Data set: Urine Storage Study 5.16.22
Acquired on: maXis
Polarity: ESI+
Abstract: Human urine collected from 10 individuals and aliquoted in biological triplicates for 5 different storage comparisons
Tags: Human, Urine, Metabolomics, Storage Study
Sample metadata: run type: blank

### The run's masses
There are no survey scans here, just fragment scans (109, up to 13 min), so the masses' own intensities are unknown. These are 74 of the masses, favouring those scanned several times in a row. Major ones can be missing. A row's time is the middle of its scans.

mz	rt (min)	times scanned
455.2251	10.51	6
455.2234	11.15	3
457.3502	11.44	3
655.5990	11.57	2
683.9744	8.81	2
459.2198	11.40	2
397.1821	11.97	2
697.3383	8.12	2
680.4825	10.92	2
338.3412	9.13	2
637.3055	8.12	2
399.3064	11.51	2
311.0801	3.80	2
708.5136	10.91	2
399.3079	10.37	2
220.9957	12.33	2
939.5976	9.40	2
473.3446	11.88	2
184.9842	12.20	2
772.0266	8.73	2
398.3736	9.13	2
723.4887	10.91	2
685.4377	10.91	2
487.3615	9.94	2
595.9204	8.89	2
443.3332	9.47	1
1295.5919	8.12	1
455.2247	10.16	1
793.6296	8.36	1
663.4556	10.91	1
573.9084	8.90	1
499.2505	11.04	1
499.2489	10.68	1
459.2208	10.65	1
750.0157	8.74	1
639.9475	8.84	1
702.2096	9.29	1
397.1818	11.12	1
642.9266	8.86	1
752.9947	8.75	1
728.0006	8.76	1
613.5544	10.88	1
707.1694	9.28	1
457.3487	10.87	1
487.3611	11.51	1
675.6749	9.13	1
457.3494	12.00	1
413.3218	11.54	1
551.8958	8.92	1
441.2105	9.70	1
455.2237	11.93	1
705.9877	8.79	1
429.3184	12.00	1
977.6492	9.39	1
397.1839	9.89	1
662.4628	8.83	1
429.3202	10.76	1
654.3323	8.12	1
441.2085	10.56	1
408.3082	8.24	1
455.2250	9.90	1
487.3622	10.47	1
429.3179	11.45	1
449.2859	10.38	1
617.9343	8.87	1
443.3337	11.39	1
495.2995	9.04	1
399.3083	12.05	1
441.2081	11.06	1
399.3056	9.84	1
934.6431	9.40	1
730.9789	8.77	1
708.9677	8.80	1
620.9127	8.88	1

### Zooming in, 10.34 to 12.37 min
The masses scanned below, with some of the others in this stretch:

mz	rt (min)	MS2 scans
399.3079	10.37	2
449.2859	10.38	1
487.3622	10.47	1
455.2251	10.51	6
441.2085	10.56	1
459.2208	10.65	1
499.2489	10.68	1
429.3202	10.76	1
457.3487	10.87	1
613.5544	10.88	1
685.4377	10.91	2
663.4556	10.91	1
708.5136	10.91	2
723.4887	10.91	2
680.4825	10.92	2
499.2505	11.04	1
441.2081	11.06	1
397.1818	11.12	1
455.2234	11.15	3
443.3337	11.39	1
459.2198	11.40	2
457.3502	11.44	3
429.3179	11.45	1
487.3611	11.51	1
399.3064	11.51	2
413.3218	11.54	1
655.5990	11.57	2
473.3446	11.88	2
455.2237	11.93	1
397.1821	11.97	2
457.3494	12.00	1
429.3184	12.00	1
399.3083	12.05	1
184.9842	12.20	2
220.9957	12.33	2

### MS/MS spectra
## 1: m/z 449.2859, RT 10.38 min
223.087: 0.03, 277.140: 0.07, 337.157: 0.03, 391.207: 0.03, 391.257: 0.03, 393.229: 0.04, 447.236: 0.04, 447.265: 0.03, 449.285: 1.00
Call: Composition C24H42NaO6+; not identified further. This ion alone may not settle the call.

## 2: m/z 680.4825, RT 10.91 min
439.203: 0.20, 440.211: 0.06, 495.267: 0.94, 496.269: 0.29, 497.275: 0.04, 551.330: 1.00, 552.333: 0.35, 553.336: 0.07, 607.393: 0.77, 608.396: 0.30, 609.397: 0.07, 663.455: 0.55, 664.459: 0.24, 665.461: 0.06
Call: Likely Tris(2,4-di-tert-butylphenyl)phosphate, CC(C)(C)c1ccc(OP(=O)(Oc2ccc(C(C)(C)C)cc2C(C)(C)C)Oc2ccc(C(C)(C)C)cc2C(C)(C)C)c(C(C)(C)C)c1 (C42H63O4P, [M+NH4]+). Estimated probability 0.80. Class: Organic phosphoric acids and derivatives.
Peak assignments: 663.455 C42H64O4P+; 607.393 C38H56O4P+; 551.330 C34H48O4P+; 495.267 C30H40O4P+; 439.203 C26H32O4P+
Candidates for C42H63O4P [M+NH4]+, with the chance of each: Tris(2,4-di-tert-butylphenyl)phosphate, CC(C)(C)c1ccc(OP(=O)(Oc2ccc(C(C)(C)C)cc2C(C)(C)C)Oc2ccc(C(C)(C)C)cc2C(C)(C)C)c(C(C)(C)C)c1 (0.80); other (0.20)

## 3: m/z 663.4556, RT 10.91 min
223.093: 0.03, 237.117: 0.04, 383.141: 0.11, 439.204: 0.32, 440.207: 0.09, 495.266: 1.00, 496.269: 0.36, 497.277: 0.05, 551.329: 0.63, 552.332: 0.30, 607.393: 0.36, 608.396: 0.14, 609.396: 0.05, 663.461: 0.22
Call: Appears at about the same time as scan 2, and together they fit one molecule, C42H63O4P, as [M+NH4]+ there and [M+H]+ here. Neutral formula C42H63O4P ([M+H]+); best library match Tris(2,4-di-tert-butylphenyl)phosphate, SMILES CC(C)(C)c1ccc(OP(=O)(Oc2ccc(C(C)(C)C)cc2C(C)(C)C)Oc2ccc(C(C)(C)C)cc2C(C)(C)C)c(C(C)(C)C)c1. (Organic phosphoric acids and derivatives).
Peak assignments: 607.393 C38H56O4P+; 551.329 C34H48O4P+; 497.277 C30H42O4P+; 495.266 C30H40O4P+; 439.204 C26H32O4P+; 383.141 C22H24O4P+

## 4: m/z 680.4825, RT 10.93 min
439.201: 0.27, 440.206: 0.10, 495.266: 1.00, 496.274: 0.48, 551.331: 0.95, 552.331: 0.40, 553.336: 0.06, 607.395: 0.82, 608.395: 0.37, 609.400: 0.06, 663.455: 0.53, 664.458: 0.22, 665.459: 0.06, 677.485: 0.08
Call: Likely Tris(2,4-di-tert-butylphenyl)phosphate, CC(C)(C)c1ccc(OP(=O)(Oc2ccc(C(C)(C)C)cc2C(C)(C)C)Oc2ccc(C(C)(C)C)cc2C(C)(C)C)c(C(C)(C)C)c1 (C42H63O4P, [M+NH4]+). Estimated probability 0.83.
Peak assignments: 663.455 C42H64O4P+; 551.331 C34H48O4P+; 495.266 C30H40O4P+; 439.201 C26H32O4P+
Candidates for C42H63O4P [M+NH4]+, with the chance of each: Tris(2,4-di-tert-butylphenyl)phosphate, CC(C)(C)c1ccc(OP(=O)(Oc2ccc(C(C)(C)C)cc2C(C)(C)C)Oc2ccc(C(C)(C)C)cc2C(C)(C)C)c(C(C)(C)C)c1 (0.83); other (0.17)

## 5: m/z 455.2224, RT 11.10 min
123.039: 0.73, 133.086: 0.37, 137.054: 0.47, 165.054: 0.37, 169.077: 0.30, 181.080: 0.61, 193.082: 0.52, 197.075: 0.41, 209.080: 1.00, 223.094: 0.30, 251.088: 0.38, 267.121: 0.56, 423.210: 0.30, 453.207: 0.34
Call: Tentative composition C23H31N6O2S+. This scan alone may not settle the call. Estimated probability 0.69.
Peak assignments: 251.088 C17H15S+; 223.094 C8H11N6O2+; 197.075 C9H13N2OS+; 193.082 C7H9N6O+; 181.080 C9H13N2S+; 169.077 C11H9N2+

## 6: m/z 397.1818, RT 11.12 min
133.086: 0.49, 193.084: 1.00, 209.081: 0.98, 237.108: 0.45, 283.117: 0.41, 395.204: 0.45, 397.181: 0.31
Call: Tentative composition C20H29O8+. This scan alone may not settle the call. Estimated probability 0.58.
Peak assignments: 397.181 C20H29O8+ precursor; 283.117 C14H19O6+; 209.081 C11H13O4+; 193.084 C11H13O3+; 133.086 C6H13O3+
Candidates for C20H28O8 [M+H]+, with the chance of each: COC(=O)C=CC(=O)OC1OC2OC3(C)CCC4C(C)CCC(C1C)C24OO3 (0.23); other (0.77)

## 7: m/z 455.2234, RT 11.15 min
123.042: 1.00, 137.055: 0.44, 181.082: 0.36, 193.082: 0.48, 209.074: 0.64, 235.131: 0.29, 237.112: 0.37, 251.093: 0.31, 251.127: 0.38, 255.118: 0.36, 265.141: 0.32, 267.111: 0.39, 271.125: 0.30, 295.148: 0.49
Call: Tentative composition C23H31N6O2S+. This scan alone may not settle the call. Estimated probability 0.69.
Peak assignments: 295.148 C15H23N2O2S+; 271.125 C16H19N2S+; 209.074 C10H13N2OS+; 193.082 C7H9N6O+; 181.082 C6H9N6O+

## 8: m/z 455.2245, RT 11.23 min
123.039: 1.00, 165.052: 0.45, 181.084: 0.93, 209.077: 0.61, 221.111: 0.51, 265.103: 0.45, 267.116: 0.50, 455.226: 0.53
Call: Tentative composition C21H36NaO9+. This spectrum alone may not be enough to confirm it. Estimated probability 0.51.
Peak assignments: 455.226 C21H36NaO9+ precursor; 265.103 C12H18NaO5+; 209.077 C9H14NaO4+; 165.052 C7H10NaO3+

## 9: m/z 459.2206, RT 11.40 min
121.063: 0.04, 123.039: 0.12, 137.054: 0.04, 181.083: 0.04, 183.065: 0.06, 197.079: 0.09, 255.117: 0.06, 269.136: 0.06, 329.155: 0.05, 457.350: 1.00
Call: Tentative composition C20H36NaO10+. This ion alone may not settle the call. Some main peaks are unassigned, so the spectrum may be mixed.

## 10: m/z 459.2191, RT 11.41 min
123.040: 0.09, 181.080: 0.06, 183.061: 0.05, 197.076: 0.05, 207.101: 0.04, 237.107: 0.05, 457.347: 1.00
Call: Tentative composition C20H36NaO10+. This ion alone may not settle the call. Some main peaks are unassigned, so the spectrum may be mixed.

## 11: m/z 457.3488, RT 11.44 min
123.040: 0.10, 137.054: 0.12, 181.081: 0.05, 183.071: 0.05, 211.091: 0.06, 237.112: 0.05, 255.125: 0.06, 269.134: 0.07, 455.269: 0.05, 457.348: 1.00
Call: Tentative composition C26H49O6+. This scan alone may not settle the call.

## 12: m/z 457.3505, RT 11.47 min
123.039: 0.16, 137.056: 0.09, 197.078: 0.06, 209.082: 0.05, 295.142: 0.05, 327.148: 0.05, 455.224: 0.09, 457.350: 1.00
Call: Tentative composition C26H49O6+. This scan alone may not settle the call.

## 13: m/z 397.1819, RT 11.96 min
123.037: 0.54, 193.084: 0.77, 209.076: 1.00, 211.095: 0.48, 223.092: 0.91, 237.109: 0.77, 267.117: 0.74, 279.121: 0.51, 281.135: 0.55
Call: Likely formula C18H30O8 ([M+Na]+, ion C18H30NaO8+). This scan alone may not settle the call. Estimated probability 0.91.
Peak assignments: 267.117 C12H20NaO5+; 237.109 C11H18NaO4+; 223.092 C10H16NaO4+; 209.076 C9H14NaO4+

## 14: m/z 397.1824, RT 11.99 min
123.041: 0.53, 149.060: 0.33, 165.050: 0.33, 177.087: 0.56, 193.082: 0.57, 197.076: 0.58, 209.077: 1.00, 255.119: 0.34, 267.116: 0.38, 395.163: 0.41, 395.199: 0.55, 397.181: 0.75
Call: Likely formula C18H30O8 ([M+Na]+, ion C18H30NaO8+). This scan alone may not settle the call. Estimated probability 0.91.
Peak assignments: 397.181 C18H30NaO8+ precursor; 255.119 C11H20NaO5+; 209.077 C9H14NaO4+; 197.076 C8H14NaO4+; 193.082 C9H14NaO3+; 177.087 C9H14NaO2+; 149.060 C9H9O2+

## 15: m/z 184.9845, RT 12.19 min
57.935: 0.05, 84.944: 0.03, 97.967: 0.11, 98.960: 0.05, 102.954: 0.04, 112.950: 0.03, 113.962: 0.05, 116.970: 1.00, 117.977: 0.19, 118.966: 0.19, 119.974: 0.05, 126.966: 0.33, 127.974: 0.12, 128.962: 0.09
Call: Reads as inorganic or metal-containing ion. Estimated probability 0.80.

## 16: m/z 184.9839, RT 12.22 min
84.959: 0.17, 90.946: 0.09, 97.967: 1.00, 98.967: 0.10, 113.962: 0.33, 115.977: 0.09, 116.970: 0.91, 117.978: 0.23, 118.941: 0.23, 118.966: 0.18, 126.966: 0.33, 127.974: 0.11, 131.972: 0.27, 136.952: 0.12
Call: Reads as inorganic or metal-containing ion. Estimated probability 0.80.

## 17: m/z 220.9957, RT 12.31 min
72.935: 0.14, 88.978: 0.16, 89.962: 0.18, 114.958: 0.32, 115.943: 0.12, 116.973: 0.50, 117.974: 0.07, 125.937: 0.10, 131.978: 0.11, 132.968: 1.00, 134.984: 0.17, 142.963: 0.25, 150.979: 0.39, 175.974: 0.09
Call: Reads as inorganic or metal-containing ion. Estimated probability 0.80.

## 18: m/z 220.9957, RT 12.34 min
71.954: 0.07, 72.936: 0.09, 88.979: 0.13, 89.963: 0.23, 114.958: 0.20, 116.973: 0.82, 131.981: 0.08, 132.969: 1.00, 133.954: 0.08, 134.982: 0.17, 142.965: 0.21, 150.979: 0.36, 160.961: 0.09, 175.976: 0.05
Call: Reads as inorganic or metal-containing ion. Estimated probability 0.80.

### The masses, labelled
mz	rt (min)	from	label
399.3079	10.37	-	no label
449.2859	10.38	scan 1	probably C24H42NaO6+
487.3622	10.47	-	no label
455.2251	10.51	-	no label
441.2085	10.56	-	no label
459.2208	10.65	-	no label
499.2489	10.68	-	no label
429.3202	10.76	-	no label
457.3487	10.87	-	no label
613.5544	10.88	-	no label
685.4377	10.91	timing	probably [M+Na]+ of the molecule that gives 663.4556 (putatively Tris(2,4-di-tert-butylphenyl)phosphate), usually a lab contaminant
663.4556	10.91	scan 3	putatively Tris(2,4-di-tert-butylphenyl)phosphate, C42H63O4P [M+H]+, usually a lab contaminant
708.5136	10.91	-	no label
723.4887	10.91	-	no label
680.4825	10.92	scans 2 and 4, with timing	probably [M+NH4]+ of the molecule that gives 663.4556 (putatively Tris(2,4-di-tert-butylphenyl)phosphate), usually a lab contaminant
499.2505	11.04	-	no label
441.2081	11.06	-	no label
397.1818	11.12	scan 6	tentatively C20H29O8+
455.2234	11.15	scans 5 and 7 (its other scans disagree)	tentatively C23H31N6O2S+
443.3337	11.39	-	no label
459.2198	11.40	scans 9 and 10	tentatively C20H36NaO10+ (the spectrum may be mixed)
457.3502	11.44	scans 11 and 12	tentatively C26H49O6+
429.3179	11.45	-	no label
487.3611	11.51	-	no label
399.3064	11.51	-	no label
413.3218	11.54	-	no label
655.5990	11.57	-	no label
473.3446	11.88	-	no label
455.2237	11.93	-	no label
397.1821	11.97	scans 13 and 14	probably C18H30O8 [M+Na]+
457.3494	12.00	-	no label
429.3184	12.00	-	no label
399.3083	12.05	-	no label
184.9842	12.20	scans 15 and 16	probably an inorganic or metal-containing ion
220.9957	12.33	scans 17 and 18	probably an inorganic or metal-containing ion

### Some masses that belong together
- At 10.91 min, 3 masses probably come from one molecule, putatively Tris(2,4-di-tert-butylphenyl)phosphate (C42H63O4P), usually a lab contaminant: 663.4556 [M+H]+, 685.4377 [M+Na]+ and 680.4825 [M+NH4]+.